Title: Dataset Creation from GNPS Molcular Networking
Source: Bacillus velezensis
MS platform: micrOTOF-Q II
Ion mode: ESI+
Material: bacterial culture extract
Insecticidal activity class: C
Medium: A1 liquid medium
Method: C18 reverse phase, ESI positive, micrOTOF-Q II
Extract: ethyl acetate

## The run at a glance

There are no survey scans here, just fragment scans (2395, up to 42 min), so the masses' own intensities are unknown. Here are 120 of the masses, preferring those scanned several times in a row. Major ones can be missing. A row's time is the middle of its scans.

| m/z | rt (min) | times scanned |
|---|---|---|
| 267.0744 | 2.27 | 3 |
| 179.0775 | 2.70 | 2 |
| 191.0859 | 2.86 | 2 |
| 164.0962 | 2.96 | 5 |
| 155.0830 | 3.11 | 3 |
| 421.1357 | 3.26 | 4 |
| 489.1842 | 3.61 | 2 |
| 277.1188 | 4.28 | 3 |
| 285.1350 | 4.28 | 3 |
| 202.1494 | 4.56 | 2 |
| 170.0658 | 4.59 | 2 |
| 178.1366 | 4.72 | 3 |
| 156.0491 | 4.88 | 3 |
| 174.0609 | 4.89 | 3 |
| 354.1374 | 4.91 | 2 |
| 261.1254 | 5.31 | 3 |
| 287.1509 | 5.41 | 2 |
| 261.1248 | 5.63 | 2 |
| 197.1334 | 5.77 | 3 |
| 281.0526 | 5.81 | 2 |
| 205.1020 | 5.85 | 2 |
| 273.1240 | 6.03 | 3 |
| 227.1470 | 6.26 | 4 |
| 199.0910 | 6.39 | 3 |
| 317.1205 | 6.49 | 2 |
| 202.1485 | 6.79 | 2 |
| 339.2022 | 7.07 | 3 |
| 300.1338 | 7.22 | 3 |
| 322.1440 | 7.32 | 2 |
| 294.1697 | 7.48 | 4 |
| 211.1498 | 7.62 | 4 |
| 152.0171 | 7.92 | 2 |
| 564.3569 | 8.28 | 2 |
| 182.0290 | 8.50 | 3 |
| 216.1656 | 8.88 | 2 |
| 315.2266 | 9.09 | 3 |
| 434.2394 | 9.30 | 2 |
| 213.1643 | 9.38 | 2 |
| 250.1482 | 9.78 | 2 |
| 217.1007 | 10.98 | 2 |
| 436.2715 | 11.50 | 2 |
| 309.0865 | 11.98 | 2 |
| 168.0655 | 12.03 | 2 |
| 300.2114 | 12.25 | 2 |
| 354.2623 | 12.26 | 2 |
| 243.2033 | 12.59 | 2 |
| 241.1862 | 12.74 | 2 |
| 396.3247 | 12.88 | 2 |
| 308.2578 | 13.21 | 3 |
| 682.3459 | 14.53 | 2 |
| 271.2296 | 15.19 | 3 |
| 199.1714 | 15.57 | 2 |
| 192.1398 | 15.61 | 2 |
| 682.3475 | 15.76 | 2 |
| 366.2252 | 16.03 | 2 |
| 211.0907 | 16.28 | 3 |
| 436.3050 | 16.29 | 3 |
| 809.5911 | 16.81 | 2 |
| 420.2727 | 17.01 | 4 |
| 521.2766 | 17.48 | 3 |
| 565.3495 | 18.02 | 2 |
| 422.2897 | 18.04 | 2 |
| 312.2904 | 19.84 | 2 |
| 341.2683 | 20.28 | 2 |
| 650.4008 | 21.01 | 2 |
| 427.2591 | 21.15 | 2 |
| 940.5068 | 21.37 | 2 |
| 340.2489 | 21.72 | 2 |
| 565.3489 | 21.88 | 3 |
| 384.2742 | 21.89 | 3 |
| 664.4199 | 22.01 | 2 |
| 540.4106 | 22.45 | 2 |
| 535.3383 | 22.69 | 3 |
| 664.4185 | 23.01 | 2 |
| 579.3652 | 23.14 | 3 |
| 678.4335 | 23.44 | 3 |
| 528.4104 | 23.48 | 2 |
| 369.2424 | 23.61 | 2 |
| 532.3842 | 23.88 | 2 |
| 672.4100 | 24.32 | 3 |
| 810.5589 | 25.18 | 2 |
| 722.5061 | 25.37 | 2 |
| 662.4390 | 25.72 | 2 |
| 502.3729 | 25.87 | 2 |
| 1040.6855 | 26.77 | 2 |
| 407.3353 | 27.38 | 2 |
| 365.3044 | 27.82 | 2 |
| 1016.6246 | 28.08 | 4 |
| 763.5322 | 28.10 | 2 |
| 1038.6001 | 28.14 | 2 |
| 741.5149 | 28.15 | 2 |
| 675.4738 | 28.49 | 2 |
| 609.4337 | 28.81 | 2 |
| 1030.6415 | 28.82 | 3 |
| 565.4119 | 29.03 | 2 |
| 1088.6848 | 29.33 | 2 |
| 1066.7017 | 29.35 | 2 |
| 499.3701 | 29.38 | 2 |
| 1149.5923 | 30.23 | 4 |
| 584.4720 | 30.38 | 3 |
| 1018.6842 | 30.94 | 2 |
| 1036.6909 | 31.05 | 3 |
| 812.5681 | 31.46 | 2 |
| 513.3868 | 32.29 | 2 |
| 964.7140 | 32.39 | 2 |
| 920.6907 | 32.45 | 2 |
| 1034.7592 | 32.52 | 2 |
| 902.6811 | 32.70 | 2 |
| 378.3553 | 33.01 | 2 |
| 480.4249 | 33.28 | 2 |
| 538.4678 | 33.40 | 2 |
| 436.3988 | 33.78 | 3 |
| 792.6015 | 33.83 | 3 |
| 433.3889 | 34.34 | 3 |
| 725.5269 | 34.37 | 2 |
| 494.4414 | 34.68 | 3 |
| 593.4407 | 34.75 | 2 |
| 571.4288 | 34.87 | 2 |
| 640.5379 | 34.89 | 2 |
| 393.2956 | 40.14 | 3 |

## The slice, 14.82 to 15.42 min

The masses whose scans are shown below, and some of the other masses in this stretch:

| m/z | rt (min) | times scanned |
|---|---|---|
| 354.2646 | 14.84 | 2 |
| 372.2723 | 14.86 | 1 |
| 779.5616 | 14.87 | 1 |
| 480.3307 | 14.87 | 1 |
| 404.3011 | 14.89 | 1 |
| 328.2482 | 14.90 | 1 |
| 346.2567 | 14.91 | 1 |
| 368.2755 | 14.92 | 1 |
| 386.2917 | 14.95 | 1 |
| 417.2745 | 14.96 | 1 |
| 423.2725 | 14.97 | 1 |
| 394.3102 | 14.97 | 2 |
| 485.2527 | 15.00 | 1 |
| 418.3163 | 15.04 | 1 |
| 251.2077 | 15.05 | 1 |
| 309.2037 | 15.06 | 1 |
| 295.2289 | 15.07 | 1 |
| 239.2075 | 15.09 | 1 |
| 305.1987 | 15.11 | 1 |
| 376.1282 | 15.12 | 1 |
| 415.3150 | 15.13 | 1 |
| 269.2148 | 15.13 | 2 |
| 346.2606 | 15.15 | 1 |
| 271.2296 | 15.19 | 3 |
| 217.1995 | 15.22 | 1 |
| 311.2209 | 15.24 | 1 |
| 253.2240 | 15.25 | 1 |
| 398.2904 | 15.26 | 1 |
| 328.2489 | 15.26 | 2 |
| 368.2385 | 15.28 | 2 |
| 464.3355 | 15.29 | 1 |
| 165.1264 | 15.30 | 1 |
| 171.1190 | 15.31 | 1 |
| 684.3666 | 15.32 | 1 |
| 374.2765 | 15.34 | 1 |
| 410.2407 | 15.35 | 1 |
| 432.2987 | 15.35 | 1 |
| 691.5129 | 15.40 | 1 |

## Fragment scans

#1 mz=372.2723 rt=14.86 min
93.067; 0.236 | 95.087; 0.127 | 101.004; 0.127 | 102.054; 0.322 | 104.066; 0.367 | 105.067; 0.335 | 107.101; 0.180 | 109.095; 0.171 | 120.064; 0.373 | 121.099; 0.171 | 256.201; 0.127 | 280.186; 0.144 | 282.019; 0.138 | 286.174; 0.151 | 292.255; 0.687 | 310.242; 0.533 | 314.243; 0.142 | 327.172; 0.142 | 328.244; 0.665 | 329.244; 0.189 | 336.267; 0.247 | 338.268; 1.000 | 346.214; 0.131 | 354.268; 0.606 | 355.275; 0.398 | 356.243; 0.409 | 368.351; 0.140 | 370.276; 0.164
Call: Tentative composition C20H38NO5+. Another ion of the same compound would help confirm this. Some main peaks are unassigned, so the spectrum may be mixed.

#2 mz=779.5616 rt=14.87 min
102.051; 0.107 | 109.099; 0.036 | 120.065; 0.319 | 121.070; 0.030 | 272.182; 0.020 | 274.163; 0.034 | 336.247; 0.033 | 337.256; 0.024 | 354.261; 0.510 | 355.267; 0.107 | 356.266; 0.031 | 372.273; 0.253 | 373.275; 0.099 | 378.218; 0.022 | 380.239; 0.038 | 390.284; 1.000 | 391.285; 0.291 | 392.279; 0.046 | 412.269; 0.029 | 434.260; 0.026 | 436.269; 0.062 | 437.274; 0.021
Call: Ion C40H79N2O12+, likely [2M+H]+ of C20H39NO6; structure open. Another ion of the same compound would help confirm this.
Annotated peaks:
392.279 C23H38NO4+
390.284 C20H40NO6+
372.273 C20H38NO5+
354.261 C20H36NO4+
120.065 C4H10NO3+

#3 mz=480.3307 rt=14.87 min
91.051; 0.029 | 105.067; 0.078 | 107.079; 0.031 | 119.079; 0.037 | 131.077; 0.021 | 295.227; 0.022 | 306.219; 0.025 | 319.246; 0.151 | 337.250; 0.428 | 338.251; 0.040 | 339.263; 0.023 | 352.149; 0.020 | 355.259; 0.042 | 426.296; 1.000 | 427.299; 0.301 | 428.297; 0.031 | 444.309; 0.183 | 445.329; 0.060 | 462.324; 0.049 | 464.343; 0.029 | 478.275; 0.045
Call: Ion C27H46NO6+, likely [M+H]+ of C27H45NO6; structure open.
Annotated peaks:
462.324 C27H44NO5+ (loss of H2O)
444.309 C27H42NO4+ (loss of 2 H2O)
426.296 C27H40NO3+ (loss of 3 H2O)
355.259 C24H35O2+
337.250 C24H33O+
319.246 C17H35O5+

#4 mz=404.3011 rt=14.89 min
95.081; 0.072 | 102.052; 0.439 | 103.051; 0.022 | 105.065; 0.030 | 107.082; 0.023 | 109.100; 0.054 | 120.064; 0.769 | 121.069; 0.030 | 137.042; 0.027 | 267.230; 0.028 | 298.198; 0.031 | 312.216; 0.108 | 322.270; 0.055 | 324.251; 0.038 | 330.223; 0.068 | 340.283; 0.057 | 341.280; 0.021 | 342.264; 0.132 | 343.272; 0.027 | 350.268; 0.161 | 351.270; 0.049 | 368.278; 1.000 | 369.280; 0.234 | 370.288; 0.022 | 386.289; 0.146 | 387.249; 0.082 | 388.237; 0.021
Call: Ion C21H42NO6+, likely [M+H]+ of C21H41NO6; structure open.
Annotated peaks:
386.289 C21H40NO5+ (loss of H2O)
368.278 C21H38NO4+ (loss of 2 H2O)
350.268 C21H36NO3+ (loss of 3 H2O)
342.264 C19H36NO4+ (loss of C2H6O2)
340.283 C20H38NO3+ (loss of CH2O2 + H2O)
330.223 C17H32NO5+ (loss of C4H10O)
322.270 C20H36NO2+
120.064 C4H10NO3+
109.100 C8H13+

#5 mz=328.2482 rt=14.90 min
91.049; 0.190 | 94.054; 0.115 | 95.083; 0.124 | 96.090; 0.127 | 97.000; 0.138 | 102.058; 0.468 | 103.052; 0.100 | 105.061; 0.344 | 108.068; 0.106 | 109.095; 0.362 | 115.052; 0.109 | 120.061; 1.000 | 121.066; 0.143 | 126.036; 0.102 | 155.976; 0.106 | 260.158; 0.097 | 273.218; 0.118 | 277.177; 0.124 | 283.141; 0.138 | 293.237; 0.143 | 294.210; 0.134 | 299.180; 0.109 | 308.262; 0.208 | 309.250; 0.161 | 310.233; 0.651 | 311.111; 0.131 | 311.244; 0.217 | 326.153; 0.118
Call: Tentative composition C18H34NO4+. Some main peaks are unassigned, so the spectrum may be mixed.

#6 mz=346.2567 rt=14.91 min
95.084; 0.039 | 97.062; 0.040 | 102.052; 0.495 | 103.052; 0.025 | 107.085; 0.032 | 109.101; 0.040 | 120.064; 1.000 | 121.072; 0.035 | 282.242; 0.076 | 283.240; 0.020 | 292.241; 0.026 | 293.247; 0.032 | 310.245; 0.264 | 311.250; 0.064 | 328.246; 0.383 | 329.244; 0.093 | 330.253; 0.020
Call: Ion C18H36NO5+, likely [M+H]+ of C18H35NO5; structure open. Likely class: Carboxylic acids and derivatives.
Annotated peaks:
328.246 C18H34NO4+ (loss of H2O)
282.242 C17H32NO2+ (loss of CH2O2 + H2O)
120.064 C4H10NO3+

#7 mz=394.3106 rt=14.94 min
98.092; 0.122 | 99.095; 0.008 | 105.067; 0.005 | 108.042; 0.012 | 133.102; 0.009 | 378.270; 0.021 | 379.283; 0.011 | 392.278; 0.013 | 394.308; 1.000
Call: The ion is C27H40NO+.

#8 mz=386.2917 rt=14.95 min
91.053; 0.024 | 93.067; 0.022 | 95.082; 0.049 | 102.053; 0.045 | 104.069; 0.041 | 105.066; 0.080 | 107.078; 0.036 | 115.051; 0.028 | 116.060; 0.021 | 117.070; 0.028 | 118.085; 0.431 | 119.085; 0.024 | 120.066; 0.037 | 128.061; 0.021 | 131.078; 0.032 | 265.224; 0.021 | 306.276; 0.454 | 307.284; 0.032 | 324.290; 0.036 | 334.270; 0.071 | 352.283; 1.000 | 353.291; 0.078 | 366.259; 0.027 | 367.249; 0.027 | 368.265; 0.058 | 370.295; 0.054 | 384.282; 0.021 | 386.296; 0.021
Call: Tentative composition C21H40NO5+. Another ion of the same compound would help confirm this.

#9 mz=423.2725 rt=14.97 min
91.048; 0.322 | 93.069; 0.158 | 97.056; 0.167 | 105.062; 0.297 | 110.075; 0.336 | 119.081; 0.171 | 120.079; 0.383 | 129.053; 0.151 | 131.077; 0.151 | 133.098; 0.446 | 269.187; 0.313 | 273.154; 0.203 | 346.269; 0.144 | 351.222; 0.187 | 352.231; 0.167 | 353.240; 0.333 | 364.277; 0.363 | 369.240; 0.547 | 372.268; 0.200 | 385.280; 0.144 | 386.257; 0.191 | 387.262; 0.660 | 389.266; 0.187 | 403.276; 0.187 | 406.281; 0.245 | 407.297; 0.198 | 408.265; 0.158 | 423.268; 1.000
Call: The ion is C22H40NaO6+. Another ion of the same compound would help confirm this. Some main peaks are unassigned, so the spectrum may be mixed.

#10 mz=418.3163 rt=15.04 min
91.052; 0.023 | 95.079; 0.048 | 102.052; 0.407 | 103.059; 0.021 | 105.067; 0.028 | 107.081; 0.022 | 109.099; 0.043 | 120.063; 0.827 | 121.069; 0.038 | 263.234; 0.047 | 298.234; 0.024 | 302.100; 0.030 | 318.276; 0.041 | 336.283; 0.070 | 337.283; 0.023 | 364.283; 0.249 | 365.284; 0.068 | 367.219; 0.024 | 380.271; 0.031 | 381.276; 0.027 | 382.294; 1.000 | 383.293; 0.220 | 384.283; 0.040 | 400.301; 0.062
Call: Ion C22H44NO6+, likely [M+H]+ of C22H43NO6; structure open.
Structure candidates for C22H43NO6 [M+H]+, most likely first:
2-(9,10-dihydroxyoctadecanoylamino)-3-hydroxybutanoic acid, CCCCCCCCC(O)C(O)CCCCCCCC(=O)NC(C(=O)O)C(C)O (12%)
none of these (88%)
Annotated peaks:
400.301 C22H42NO5+ (loss of H2O)
382.294 C22H40NO4+ (loss of 2 H2O)
365.284 C19H41O6+ (loss of C3H3N)
364.283 C22H38NO3+ (loss of 3 H2O)
318.276 C21H36NO+
120.063 C4H10NO3+
109.099 C8H13+

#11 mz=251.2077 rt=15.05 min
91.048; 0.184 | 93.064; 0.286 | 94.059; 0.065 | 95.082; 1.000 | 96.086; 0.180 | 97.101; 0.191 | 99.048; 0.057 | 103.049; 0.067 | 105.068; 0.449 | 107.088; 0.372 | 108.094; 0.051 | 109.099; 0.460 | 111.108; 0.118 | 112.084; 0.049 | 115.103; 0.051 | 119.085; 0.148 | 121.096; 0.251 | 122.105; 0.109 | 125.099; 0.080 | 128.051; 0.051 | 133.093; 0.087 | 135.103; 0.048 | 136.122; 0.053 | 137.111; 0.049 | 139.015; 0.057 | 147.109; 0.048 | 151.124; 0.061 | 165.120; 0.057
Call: Low-mass fragments fit 97.101 C7H13+. No confident formula. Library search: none.

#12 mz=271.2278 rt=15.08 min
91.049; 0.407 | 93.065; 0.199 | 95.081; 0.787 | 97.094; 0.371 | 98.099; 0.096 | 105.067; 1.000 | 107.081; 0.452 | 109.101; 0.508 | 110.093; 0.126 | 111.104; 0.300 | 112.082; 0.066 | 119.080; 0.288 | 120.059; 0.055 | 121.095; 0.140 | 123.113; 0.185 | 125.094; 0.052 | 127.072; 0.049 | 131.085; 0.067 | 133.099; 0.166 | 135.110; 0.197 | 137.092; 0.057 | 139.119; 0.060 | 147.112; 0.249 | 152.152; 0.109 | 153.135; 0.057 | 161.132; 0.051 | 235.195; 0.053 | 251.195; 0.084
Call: Low-mass fragments fit 109.101 C8H13+. No confident formula. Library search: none.

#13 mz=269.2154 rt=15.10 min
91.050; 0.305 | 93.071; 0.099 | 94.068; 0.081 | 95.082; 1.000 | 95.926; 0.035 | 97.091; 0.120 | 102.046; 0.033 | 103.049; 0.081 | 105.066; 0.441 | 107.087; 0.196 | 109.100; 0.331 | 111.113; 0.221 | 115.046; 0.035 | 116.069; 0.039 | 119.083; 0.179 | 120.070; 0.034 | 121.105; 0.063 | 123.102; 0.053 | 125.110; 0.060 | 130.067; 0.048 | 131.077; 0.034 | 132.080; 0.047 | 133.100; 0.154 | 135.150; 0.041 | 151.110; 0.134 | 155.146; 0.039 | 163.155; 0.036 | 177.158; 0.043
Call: Low-mass fragments fit 107.087 C8H11+. No confident formula. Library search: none.

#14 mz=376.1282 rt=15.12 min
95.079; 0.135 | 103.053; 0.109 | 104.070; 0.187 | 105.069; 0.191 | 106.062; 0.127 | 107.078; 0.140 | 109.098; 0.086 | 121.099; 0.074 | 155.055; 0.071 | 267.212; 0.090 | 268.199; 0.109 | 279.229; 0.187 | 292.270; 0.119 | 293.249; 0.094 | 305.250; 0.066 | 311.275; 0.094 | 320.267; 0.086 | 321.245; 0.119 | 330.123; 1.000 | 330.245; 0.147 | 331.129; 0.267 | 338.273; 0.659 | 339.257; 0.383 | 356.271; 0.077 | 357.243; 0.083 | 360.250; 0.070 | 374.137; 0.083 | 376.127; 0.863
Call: Precursor loses CH2O2 to 330.123. Low-mass fragments fit 104.070 C4H10NO2+. No confident formula. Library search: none.

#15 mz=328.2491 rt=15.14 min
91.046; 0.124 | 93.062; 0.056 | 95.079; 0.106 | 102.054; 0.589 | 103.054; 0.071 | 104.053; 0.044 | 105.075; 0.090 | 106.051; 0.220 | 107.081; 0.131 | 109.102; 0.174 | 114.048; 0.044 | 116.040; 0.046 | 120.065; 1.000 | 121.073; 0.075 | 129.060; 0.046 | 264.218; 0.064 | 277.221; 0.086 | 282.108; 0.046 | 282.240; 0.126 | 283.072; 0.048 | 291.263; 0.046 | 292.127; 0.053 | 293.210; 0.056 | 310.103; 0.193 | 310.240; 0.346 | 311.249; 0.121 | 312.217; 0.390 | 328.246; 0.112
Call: The ion is C18H34NO4+.
Annotated peaks:
328.246 C18H34NO4+ precursor
312.217 C17H30NO4+ (loss of CH4)
310.240 C18H32NO3+ (loss of H2O)
293.210 C18H29O3+ (loss of H2O + NH3)
282.240 C17H32NO2+ (loss of CH2O2)
264.218 C13H30NO4+ (loss of C5H4)
120.065 C4H10NO3+
109.102 C8H13+
106.051 C3H8NO3+
102.054 C4H8NO2+

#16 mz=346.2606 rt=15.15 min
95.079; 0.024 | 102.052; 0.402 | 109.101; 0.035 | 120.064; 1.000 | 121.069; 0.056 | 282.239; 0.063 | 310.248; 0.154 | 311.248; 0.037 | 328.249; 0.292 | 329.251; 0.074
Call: Ion C18H36NO5+, likely [M+H]+ of C18H35NO5; structure open. Likely class: Carboxylic acids and derivatives.
Annotated peaks:
328.249 C18H34NO4+ (loss of H2O)
282.239 C17H32NO2+ (loss of CH2O2 + H2O)
120.064 C4H10NO3+

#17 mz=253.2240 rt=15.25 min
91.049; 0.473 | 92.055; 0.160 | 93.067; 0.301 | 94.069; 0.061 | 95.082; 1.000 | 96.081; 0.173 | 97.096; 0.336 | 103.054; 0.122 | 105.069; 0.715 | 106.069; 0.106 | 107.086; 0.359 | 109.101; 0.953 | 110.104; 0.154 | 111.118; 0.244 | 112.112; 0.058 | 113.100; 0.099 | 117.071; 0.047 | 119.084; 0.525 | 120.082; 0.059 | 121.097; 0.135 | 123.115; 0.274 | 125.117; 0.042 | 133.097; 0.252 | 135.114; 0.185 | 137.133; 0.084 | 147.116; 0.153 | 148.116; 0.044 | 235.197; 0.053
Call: No confident formula. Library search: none.

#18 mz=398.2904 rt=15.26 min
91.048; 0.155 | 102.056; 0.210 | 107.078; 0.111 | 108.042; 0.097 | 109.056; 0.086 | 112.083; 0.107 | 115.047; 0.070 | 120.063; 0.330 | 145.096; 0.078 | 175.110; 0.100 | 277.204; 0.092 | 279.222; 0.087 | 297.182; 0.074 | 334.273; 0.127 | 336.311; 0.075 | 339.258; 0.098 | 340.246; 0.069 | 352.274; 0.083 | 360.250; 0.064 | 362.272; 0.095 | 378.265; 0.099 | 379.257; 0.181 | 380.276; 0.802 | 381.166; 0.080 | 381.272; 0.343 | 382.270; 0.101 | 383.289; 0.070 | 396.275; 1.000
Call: Precursor loses H2O to 380.276, CH2O2 + H2O to 334.273. Low-mass fragments fit 120.063 C4H10NO3+, 102.056 C4H8NO2+. No confident formula. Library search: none.

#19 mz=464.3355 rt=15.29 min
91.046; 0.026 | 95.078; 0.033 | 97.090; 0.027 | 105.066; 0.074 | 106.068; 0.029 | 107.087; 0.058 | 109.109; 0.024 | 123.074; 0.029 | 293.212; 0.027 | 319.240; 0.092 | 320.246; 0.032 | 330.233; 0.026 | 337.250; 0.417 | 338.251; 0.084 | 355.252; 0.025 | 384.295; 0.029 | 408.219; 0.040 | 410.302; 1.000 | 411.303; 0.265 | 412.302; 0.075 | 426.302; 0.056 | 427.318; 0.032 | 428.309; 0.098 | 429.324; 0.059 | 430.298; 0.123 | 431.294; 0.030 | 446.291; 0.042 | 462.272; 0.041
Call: Ion C27H46NO5+, likely [M+H]+ of C27H45NO5; structure open.
Structure candidates for C27H45NO5 [M+H]+, most likely first:
CC(=O)CNC(=O)CCC(C)C1CCC2C3C(O)CC4CC(O)CCC4(C)C3CC(O)C12C (18%)
none of these (82%)
Annotated peaks:
430.298 C26H40NO4+
428.309 C27H42NO3+ (loss of 2 H2O)
412.302 C23H42NO5+ (loss of C4H4)
410.302 C27H40NO2+ (loss of 3 H2O)
337.250 C24H33O+
319.240 C24H31+
107.087 C8H11+

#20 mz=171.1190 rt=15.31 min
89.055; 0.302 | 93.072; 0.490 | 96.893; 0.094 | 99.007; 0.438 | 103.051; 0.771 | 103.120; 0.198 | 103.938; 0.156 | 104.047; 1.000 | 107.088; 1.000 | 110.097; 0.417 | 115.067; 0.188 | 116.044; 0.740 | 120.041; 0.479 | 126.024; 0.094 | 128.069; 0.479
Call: Precursor loses C6H6 to 93.072. No confident formula. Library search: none.

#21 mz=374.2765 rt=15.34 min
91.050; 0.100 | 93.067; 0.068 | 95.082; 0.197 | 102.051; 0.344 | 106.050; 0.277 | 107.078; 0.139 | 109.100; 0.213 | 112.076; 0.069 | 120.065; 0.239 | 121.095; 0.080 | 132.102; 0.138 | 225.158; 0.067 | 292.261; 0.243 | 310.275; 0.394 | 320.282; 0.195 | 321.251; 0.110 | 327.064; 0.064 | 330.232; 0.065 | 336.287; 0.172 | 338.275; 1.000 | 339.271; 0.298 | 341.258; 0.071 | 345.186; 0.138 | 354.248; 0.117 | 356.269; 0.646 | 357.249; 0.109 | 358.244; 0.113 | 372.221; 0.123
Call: Precursor loses NH3 to 357.249. Low-mass fragments fit 121.095 C4H13N2O2+, 120.065 C4H10NO3+. Candidate ion formulas, none certain: C22H36N3O2+ 0.46. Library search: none.

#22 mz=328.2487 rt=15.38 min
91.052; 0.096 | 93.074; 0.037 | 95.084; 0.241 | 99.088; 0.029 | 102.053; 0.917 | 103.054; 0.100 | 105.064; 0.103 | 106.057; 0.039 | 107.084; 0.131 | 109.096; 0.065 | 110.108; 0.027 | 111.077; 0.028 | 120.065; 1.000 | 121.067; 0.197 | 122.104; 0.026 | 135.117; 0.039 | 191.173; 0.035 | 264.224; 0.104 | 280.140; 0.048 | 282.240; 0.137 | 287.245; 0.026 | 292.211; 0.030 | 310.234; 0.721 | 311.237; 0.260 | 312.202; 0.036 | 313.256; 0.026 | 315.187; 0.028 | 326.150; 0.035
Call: The ion is C18H34NO4+.
Annotated peaks:
310.234 C18H32NO3+ (loss of H2O)
282.240 C17H32NO2+ (loss of CH2O2)
120.065 C4H10NO3+
107.084 C8H11+
102.053 C4H8NO2+
95.084 C7H11+
91.052 C7H7+

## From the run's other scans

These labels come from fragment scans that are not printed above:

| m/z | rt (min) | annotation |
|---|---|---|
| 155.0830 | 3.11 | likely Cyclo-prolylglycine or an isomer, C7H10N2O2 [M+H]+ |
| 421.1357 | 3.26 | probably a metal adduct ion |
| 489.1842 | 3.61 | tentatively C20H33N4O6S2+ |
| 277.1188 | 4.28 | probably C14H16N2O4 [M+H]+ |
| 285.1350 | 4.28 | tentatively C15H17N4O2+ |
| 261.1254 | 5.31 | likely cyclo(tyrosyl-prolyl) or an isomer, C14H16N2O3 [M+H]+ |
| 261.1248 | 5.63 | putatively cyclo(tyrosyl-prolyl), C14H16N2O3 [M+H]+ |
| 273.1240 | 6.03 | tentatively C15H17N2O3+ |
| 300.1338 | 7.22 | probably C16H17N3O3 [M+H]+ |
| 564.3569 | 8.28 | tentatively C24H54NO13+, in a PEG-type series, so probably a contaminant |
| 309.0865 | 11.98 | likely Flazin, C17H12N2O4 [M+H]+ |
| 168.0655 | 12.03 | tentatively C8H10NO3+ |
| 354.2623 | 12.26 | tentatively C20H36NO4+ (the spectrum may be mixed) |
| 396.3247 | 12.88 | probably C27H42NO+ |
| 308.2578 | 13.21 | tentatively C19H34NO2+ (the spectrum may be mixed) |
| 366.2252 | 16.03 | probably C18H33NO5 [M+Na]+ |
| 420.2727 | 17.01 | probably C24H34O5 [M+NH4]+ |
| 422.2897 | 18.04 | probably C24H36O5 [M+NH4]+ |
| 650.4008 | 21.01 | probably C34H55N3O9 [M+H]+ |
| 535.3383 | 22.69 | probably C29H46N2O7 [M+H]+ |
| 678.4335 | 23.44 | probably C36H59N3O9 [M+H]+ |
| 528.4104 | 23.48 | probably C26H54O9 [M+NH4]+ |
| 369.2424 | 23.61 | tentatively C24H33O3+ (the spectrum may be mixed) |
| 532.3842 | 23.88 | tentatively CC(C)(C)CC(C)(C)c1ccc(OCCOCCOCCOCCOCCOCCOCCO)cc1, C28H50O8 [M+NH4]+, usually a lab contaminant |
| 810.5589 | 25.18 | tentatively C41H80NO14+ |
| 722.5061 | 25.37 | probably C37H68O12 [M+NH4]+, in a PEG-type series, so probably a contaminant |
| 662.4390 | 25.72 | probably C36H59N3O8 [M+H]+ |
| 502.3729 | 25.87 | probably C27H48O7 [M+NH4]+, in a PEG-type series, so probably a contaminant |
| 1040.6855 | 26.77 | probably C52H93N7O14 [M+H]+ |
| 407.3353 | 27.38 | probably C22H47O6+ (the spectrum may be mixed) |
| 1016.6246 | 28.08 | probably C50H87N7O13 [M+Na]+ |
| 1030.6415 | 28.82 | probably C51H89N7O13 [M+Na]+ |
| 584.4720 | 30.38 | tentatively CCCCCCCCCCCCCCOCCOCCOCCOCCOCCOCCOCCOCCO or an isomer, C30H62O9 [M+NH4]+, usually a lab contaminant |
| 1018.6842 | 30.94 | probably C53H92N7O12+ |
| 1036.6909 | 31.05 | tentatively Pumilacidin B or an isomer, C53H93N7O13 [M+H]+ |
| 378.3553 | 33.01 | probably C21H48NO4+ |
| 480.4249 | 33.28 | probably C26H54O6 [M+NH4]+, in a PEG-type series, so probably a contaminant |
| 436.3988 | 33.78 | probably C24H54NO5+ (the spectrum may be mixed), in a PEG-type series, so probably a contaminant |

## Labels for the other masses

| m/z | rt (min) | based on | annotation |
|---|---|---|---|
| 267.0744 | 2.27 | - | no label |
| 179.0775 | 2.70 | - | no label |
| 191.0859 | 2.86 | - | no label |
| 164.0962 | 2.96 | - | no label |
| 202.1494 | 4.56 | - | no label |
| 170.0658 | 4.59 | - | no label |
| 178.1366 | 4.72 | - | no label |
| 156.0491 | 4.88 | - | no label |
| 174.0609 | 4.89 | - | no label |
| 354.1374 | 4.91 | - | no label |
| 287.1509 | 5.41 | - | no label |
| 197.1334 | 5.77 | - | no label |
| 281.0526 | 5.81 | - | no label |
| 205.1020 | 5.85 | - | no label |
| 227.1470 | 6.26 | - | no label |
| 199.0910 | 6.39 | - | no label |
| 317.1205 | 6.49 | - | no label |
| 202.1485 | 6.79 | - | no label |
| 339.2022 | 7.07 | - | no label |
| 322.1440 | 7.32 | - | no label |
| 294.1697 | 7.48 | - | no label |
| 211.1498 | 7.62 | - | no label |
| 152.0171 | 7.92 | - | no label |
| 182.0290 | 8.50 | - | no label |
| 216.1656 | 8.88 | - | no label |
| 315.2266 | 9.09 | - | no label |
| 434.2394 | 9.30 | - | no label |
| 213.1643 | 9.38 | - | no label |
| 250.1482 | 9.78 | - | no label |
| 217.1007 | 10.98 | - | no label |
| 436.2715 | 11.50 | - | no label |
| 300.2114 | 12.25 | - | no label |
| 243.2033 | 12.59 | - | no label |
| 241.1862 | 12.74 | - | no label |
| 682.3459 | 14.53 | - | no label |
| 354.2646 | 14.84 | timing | probably [M+H-2H2O]+ of the molecule that gives 779.5616 (C20H39NO6) |
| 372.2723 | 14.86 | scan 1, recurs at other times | tentatively C20H38NO5+ (the spectrum may be mixed) (perhaps background, or a peak's tail) |
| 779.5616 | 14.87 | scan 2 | probably C20H39NO6 [2M+H]+ |
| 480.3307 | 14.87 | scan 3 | probably C27H45NO6 [M+H]+ |
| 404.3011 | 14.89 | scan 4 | probably C21H41NO6 [M+H]+ |
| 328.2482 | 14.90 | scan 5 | tentatively C18H34NO4+ (the spectrum may be mixed) |
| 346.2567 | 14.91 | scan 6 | probably C18H35NO5 [M+H]+ |
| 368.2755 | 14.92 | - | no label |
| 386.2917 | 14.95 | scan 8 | tentatively C21H40NO5+ |
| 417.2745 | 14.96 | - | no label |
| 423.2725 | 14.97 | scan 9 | probably C22H40NaO6+ (the spectrum may be mixed) |
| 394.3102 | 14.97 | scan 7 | probably C27H40NO+ |
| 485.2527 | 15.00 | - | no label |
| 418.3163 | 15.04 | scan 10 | probably C22H43NO6 [M+H]+ |
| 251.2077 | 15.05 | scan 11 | no label |
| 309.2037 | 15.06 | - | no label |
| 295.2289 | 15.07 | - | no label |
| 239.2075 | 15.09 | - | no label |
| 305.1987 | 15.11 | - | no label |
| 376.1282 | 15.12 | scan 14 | no label |
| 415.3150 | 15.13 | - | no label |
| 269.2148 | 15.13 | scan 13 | no label |
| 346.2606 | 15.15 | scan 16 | probably C18H35NO5 [M+H]+ |
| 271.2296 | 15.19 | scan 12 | no label |
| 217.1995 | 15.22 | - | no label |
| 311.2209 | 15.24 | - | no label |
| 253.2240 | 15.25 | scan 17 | no label |
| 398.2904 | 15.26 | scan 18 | no label |
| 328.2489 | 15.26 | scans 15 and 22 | C18H34NO4+ |
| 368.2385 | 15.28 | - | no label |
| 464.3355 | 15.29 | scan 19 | probably C27H45NO5 [M+H]+ |
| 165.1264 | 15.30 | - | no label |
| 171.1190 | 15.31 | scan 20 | no label |
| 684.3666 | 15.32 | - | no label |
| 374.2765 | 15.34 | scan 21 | no label |
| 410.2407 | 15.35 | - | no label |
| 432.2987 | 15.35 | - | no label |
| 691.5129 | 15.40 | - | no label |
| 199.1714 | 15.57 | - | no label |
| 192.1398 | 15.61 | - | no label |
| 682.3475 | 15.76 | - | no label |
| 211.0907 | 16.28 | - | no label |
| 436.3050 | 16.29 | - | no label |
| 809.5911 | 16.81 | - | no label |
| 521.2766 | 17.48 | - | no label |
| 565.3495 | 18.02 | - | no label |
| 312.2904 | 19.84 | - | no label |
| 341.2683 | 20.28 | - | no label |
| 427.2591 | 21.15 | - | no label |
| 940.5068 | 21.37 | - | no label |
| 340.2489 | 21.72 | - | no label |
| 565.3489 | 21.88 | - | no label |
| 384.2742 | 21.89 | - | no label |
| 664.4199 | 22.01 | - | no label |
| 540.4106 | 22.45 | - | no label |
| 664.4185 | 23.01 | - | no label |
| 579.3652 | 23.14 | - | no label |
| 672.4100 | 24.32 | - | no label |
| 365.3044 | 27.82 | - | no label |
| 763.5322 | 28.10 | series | likely an ethoxylated polymer, one of a series with steps of C2H4O |
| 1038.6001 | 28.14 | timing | probably [M+2Na-H]+ of the molecule that gives 1016.6246 (C50H87N7O13) |
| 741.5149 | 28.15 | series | likely an ethoxylated polymer, one of a series with steps of C2H4O |
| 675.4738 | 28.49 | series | likely an ethoxylated polymer, one of a series with steps of C2H4O |
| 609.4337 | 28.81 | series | likely an ethoxylated polymer, one of a series with steps of C2H4O |
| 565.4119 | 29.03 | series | likely an ethoxylated polymer, one of a series with steps of C2H4O |
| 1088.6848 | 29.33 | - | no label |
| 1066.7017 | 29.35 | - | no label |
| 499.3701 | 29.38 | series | likely an ethoxylated polymer, one of a series with steps of C2H4O |
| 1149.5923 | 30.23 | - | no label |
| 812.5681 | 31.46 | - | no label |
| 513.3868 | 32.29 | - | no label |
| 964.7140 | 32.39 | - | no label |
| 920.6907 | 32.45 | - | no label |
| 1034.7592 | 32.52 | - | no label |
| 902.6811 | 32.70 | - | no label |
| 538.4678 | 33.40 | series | likely an ethoxylated polymer, one of a series with steps of C2H4O |
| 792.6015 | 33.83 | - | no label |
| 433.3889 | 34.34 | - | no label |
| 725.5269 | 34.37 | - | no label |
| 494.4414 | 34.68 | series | likely an ethoxylated polymer, one of a series with steps of C2H4O |
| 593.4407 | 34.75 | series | likely an ethoxylated polymer, one of a series with steps of C2H4O |
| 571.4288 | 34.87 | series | likely an ethoxylated polymer, one of a series with steps of C2H4O |
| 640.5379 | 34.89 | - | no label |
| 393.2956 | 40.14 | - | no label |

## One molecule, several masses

- At 14.87 min, 2 masses probably come from one molecule, C20H39NO6: 779.5616 [2M+H]+ and 354.2646 [M+H-2H2O]+.
- At 28.08 min, 2 masses probably come from one molecule, C50H87N7O13: 1016.6246 [M+Na]+ and 1038.6001 [M+2Na-H]+.